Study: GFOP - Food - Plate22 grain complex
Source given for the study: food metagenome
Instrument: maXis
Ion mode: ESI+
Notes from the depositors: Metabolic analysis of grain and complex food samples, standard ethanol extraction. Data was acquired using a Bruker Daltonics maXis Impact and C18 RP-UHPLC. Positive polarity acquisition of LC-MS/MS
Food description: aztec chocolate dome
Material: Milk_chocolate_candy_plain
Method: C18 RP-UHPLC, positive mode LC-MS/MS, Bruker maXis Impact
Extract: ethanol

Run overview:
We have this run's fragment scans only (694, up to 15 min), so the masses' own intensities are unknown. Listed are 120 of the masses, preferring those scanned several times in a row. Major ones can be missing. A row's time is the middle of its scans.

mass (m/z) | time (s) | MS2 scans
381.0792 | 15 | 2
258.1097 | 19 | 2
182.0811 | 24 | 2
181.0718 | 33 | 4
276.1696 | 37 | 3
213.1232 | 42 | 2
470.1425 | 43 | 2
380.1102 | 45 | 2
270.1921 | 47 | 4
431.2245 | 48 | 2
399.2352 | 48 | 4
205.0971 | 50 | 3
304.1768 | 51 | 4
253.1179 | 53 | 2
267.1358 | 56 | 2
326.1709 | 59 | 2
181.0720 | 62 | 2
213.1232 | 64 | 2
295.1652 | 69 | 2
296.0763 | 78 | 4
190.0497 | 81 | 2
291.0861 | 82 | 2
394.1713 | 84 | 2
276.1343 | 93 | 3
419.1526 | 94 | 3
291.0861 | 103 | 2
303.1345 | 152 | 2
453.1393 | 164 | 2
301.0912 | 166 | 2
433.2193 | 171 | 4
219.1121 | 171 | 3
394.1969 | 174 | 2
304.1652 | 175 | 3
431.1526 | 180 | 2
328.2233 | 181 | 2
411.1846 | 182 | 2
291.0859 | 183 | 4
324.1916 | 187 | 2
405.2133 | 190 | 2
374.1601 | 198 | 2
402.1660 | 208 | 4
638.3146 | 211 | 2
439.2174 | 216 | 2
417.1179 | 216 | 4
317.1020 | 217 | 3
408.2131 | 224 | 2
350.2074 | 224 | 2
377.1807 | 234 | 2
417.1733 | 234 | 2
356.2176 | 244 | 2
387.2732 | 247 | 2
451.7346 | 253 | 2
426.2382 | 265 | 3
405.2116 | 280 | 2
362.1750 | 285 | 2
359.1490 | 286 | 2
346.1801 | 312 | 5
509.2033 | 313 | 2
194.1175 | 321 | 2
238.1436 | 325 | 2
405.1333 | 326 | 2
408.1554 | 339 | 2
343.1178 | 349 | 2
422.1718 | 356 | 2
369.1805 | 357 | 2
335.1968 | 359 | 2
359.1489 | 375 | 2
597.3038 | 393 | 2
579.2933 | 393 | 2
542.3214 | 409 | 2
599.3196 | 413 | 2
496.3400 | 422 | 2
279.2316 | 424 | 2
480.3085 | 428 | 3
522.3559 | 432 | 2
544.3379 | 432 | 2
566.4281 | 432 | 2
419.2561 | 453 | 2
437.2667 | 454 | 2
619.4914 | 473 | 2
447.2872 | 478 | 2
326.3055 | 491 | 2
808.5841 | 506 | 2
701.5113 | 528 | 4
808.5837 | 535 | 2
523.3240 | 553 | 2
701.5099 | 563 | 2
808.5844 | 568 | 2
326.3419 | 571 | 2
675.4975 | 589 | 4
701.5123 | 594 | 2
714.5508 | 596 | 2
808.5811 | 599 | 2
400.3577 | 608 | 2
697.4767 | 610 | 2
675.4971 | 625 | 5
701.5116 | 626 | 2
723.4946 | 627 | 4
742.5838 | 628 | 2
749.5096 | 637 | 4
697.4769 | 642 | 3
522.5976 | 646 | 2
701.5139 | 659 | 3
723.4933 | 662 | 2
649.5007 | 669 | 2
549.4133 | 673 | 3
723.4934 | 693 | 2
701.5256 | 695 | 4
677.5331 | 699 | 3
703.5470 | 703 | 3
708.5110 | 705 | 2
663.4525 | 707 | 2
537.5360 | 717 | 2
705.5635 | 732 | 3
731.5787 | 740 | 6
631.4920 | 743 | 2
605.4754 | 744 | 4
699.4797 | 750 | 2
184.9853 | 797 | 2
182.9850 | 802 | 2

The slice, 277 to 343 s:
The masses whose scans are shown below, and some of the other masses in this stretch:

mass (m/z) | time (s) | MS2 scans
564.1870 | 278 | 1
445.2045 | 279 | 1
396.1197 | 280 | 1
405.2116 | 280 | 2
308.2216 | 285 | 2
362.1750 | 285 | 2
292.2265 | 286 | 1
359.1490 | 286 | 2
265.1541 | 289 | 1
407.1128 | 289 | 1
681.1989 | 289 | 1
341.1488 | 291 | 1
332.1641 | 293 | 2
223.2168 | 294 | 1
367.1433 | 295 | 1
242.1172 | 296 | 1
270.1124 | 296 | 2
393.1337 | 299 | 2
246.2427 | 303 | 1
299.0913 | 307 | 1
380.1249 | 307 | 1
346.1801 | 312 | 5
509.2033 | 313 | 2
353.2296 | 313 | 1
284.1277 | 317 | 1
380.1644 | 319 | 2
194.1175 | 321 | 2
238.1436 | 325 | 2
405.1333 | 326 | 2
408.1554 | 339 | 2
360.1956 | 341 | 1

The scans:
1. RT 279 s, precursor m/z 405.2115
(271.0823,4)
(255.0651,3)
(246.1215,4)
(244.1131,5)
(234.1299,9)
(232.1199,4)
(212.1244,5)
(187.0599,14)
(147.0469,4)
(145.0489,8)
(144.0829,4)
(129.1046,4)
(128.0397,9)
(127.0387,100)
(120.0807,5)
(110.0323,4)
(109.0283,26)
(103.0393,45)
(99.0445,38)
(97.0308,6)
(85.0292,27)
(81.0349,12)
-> Best ion formula, uncertain: C19H33O9+. Estimated probability 0.73.
Assigned peaks: 85.0292 C4H5O2+ | 99.0445 C5H7O2+ | 103.0393 C4H7O3+ | 109.0283 C6H5O2+ | 127.0387 C6H7O3+ | 145.0489 C6H9O4+ | 187.0599 C8H11O5+

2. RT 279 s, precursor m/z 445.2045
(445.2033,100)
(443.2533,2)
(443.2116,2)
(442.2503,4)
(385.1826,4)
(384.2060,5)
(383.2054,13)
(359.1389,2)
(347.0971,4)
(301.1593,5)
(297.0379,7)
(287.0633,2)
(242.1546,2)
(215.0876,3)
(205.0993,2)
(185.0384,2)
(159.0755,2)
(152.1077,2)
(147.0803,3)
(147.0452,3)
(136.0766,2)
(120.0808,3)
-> Losses from the precursor: C2H4O2 to 385.1826. Fragments with one fitting formula: 152.1077 C9H14NO+, 136.0766 C8H10NO+, 120.0808 C8H10N+. Formula: undetermined. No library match.

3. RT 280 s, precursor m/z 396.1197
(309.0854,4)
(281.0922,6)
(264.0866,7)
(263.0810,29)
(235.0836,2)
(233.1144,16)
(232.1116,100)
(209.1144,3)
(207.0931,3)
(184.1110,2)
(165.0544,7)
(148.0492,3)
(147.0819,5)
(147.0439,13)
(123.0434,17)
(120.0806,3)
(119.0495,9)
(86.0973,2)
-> Formula candidates: C17H19FN3O7+ 0.36; C15H23N3NaO6S+ 0.12. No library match.

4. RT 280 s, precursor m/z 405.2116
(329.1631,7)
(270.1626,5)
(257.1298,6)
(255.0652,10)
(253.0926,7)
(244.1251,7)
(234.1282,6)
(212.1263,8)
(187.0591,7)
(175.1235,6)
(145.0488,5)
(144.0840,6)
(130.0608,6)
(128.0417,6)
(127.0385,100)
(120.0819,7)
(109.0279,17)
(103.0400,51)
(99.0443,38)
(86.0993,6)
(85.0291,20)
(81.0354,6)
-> Fragments with one fitting formula: 99.0443 C5H7O2+, 85.0291 C4H5O2+. Formula: undetermined. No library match.

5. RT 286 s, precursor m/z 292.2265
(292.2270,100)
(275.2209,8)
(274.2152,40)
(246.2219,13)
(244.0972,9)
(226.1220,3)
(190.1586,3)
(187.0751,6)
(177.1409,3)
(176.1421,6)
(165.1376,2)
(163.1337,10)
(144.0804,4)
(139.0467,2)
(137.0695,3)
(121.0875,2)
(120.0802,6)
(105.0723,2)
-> Losses from the precursor: H2O to 274.2152, CH2O2 to 246.2219. Fragments with one fitting formula: 120.0802 C8H10N+. Formula: undetermined. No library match.

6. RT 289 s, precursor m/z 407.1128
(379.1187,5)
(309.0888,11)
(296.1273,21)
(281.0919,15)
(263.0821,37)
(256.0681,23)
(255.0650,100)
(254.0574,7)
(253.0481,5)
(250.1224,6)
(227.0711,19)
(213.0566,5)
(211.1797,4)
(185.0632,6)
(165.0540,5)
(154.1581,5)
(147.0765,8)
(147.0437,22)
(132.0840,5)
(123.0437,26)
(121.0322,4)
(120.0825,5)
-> Fragments with one fitting formula: 147.0765 C5H11N2O3+. Formula candidates: C16H19N6O5S+ 0.13. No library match.

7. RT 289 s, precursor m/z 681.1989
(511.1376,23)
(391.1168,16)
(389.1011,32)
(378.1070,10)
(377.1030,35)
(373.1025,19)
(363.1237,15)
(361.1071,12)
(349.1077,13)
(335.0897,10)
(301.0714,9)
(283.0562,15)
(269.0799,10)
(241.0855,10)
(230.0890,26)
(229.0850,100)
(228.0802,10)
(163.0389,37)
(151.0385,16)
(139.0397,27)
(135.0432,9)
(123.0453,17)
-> Fragments with one fitting formula: 139.0397 C7H7O3+. Formula: undetermined. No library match.

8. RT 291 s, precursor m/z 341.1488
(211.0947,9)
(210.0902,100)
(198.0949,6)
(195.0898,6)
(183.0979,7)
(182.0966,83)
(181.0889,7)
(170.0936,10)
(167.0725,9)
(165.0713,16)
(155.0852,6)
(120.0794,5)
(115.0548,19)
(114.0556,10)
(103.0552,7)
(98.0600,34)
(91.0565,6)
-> Likely formula C19H20N2O4 ([M+H]+, ion C19H21N2O4+). Estimated probability 0.78.
Assigned peaks: 98.0600 C5H8NO+ | 103.0552 C8H7+ | 114.0556 C5H8NO2+ | 115.0548 C9H7+ | 155.0852 C12H11+ | 182.0966 C13H12N+

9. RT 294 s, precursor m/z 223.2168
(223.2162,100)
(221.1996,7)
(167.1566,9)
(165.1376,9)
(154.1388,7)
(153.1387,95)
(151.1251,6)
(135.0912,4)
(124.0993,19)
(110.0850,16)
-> Best ion formula, uncertain: C14H27N2+. This spectrum alone may not be enough to confirm it. Estimated probability 0.84.
Assigned peaks: 153.1387 C9H17N2+ | 223.2162 C14H27N2+ (precursor)

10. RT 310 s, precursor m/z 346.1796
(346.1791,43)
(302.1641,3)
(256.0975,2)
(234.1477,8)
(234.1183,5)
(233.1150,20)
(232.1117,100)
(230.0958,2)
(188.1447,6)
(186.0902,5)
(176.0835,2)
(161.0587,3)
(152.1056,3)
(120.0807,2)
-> Formula candidates: C15H28N3O4S+ 0.13. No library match.

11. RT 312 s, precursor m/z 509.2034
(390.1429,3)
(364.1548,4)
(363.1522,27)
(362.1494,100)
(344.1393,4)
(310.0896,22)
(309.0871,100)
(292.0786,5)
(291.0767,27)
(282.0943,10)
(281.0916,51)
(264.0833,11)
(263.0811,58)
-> Likely formula C26H28N4O7 ([M+H]+, ion C26H29N4O7+). Estimated probability 0.82.
Possible structures for C26H28N4O7 [M+H]+ (probability): CC(C)C(NC(=O)CN1C(=O)c2ccccc2N2C(=O)c3ccccc3C12)C(=O)NC(C(=O)O)C(C)O (in silico) 0.11 | CC(C)C(NC(=O)c1cc2c([nH]c3ccccc32)c(-c2ccc(CO)o2)n1)C(=O)NC(C(=O)O)C(C)O (in silico) 0.03 | none of these 0.86
Assigned peaks: 263.0811 C16H11N2O2+ | 281.0916 C16H13N2O3+ | 291.0767 C17H11N2O3+ | 309.0871 C17H13N2O4+ | 344.1393 C21H18N3O2+ | 362.1494 C21H20N3O3+

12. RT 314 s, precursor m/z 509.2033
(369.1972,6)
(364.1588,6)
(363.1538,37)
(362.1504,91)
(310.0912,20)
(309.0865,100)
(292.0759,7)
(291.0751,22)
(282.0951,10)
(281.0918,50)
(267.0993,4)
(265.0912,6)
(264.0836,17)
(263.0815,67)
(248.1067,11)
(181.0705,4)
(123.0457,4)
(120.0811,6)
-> Likely formula C26H28N4O7 ([M+H]+, ion C26H29N4O7+). Estimated probability 0.82.
Possible structures for C26H28N4O7 [M+H]+ (probability): CC(C)C(NC(=O)CN1C(=O)c2ccccc2N2C(=O)c3ccccc3C12)C(=O)NC(C(=O)O)C(C)O (in silico) 0.11 | CC(C)C(NC(=O)c1cc2c([nH]c3ccccc32)c(-c2ccc(CO)o2)n1)C(=O)NC(C(=O)O)C(C)O (in silico) 0.03 | none of these 0.86
Assigned peaks: 120.0811 C8H10N+ | 181.0705 C6H13O6+ | 248.1067 C17H14NO+ | 263.0815 C16H11N2O2+ | 281.0918 C16H13N2O3+ | 291.0751 C14H13NO6+• | 309.0865 C17H13N2O4+ | 362.1504 C21H20N3O3+ | 369.1972 C25H25N2O+

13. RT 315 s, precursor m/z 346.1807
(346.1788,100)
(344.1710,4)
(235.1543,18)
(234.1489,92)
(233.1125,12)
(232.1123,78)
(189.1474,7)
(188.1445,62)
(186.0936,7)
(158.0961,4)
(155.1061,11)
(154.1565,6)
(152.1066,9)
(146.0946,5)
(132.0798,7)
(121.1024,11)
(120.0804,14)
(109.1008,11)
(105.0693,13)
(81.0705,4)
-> Fragments with one fitting formula: 120.0804 C8H10N+, 109.1008 C8H13+, 105.0693 C8H9+. Formula: undetermined. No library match.

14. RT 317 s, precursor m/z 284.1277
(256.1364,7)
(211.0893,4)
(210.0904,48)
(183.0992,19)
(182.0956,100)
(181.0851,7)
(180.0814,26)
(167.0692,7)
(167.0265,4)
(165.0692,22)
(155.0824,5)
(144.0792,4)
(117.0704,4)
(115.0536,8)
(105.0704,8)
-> Fragments with one fitting formula: 115.0536 C9H7+, 105.0704 C8H9+. Formula candidates: C9H22N3O5S+ 0.44. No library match.

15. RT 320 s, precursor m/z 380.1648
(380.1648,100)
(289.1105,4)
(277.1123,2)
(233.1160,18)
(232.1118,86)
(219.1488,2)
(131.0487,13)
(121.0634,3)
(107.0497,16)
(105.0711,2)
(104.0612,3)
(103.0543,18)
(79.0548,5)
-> Likely formula C26H22NO2 ([M]+, ion C26H22NO2+). Estimated probability 0.73.
Possible structures for C26H22NO2 [M]+ (probability): O=C(O)C(Cc1ccccc1)[n+]1cc(-c2ccccc2)cc(-c2ccccc2)c1 (in silico) 0.07 | O=C(O)C(Cc1ccccc1)[n+]1c(-c2ccccc2)cccc1-c1ccccc1 (in silico) 0.05 | none of these 0.88
Assigned peaks: 79.0548 C6H7+ | 103.0543 C8H7+ | 107.0497 C7H7O+ | 131.0487 C9H7O+ | 232.1118 C17H14N+ | 380.1648 C26H22NO2+ (precursor)

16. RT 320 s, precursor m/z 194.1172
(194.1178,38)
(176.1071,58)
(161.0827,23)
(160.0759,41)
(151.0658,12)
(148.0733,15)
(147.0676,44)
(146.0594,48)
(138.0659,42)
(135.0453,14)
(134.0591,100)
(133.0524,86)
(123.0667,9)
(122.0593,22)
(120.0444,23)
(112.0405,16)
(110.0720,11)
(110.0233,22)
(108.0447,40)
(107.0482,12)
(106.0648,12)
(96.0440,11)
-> Likely formula C11H15NO2 ([M+H]+, ion C11H16NO2+). Estimated probability 0.99.
Assigned peaks: 96.0440 C5H6NO+ | 106.0648 C7H8N+ | 108.0447 C6H6NO+ | 110.0233 C5H4NO2+ | 120.0444 C7H6NO+ | 122.0593 C7H8NO+ | 133.0524 C8H7NO+• | 146.0594 C9H8NO+ | 147.0676 C9H9NO+• | 160.0759 C10H10NO+ | 161.0827 C10H11NO+• | 176.1071 C11H14NO+ | 194.1178 C11H16NO2+ (precursor)

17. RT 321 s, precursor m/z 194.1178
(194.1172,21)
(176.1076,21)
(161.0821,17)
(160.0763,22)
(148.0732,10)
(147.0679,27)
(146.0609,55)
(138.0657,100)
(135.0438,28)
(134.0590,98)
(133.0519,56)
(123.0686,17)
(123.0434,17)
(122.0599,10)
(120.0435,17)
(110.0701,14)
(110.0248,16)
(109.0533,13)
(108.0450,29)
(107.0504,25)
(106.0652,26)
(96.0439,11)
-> Likely formula C11H15NO2 ([M+H]+, ion C11H16NO2+). Estimated probability 0.97.
Assigned peaks: 96.0439 C5H6NO+ | 106.0652 C7H8N+ | 108.0450 C6H6NO+ | 109.0533 C6H7NO+• | 122.0599 C7H8NO+ | 123.0434 C7H7O2+ | 123.0686 C7H9NO+• | 133.0519 C8H7NO+• | 135.0438 C8H7O2+ | 146.0609 C9H8NO+ | 147.0679 C9H9NO+• | 160.0763 C10H10NO+ | 176.1076 C11H14NO+ | 194.1172 C11H16NO2+ (precursor)

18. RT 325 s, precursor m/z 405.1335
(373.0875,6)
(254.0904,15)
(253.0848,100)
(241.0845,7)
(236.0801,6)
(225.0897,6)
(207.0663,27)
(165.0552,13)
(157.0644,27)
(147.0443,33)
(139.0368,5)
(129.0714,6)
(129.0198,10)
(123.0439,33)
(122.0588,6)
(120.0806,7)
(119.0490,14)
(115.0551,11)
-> Fragments with one fitting formula: 120.0806 C8H10N+, 115.0551 C9H7+. Formula: undetermined. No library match.

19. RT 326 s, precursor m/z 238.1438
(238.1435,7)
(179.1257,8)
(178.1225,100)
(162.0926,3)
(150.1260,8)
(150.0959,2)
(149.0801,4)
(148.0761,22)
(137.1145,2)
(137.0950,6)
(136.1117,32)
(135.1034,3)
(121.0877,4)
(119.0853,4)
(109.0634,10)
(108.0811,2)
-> Best ion formula, uncertain: C13H20NO3+. This spectrum alone may not be enough to confirm it. Estimated probability 0.77.
Assigned peaks: 119.0853 C9H11+ | 136.1117 C9H14N+ | 148.0761 C9H10NO+ | 178.1225 C11H16NO+ | 238.1435 C13H20NO3+ (precursor)

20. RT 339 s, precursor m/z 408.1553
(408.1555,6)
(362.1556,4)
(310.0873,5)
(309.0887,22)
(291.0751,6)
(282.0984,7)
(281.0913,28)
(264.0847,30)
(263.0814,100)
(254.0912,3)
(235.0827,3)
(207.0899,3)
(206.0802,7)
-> Likely formula C22H21N3O5 ([M+H]+, ion C22H22N3O5+). Estimated probability 0.93.
Possible structures for C22H21N3O5 [M+H]+ (probability): CC(C)C(NC(=O)c1cc2c([nH]c3ccccc32)c(-c2ccc(CO)o2)n1)C(=O)O (in silico) 0.23 | none of these 0.77
Assigned peaks: 263.0814 C16H11N2O2+ | 281.0913 C16H13N2O3+ | 309.0887 C17H13N2O4+ | 310.0873 C21H12NO2+ | 408.1555 C22H22N3O5+ (precursor)

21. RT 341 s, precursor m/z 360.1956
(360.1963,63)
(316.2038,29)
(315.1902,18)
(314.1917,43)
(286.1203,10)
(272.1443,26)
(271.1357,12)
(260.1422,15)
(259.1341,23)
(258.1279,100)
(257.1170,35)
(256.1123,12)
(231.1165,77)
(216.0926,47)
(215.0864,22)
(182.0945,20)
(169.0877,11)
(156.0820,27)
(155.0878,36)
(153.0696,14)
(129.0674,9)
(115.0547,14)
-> Likely formula C24H25NO2 ([M+H]+, ion C24H26NO2+). Estimated probability 0.78.
Assigned peaks: 115.0547 C9H7+ | 153.0696 C12H9+ | 215.0864 C17H11+ | 216.0926 C17H12+• | 231.1165 C18H15+ | 256.1123 C19H14N+ | 258.1279 C19H16N+ | 271.1357 C20H17N+• | 272.1443 C20H18N+ | 314.1917 C23H24N+ | 360.1963 C24H26NO2+ (precursor)

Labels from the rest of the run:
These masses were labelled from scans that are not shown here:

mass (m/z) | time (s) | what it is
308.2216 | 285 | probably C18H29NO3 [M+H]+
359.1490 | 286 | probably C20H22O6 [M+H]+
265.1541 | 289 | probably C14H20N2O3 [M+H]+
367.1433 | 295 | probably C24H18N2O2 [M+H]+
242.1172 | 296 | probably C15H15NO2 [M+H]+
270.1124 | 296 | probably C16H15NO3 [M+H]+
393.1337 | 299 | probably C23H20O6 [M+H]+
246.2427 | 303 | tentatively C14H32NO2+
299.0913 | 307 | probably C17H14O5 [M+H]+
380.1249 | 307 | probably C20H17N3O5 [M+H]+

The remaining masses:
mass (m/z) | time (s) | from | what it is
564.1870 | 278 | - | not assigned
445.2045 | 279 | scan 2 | not assigned
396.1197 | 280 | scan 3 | not assigned
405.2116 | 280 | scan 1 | tentatively C19H33O9+
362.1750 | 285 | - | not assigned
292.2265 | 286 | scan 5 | not assigned
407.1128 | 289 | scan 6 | not assigned
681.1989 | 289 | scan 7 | not assigned
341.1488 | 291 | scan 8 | probably C19H20N2O4 [M+H]+
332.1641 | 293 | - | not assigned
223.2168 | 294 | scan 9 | tentatively C14H27N2+
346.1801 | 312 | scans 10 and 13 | not assigned
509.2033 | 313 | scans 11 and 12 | probably C26H28N4O7 [M+H]+
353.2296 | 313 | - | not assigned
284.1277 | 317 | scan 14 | not assigned
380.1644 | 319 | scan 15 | probably C26H22NO2 [M]+
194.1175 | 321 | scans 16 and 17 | probably C11H15NO2 [M+H]+
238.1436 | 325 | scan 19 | tentatively C13H20NO3+
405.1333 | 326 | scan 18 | not assigned
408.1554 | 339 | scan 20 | probably C22H21N3O5 [M+H]+
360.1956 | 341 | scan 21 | probably C24H25NO2 [M+H]+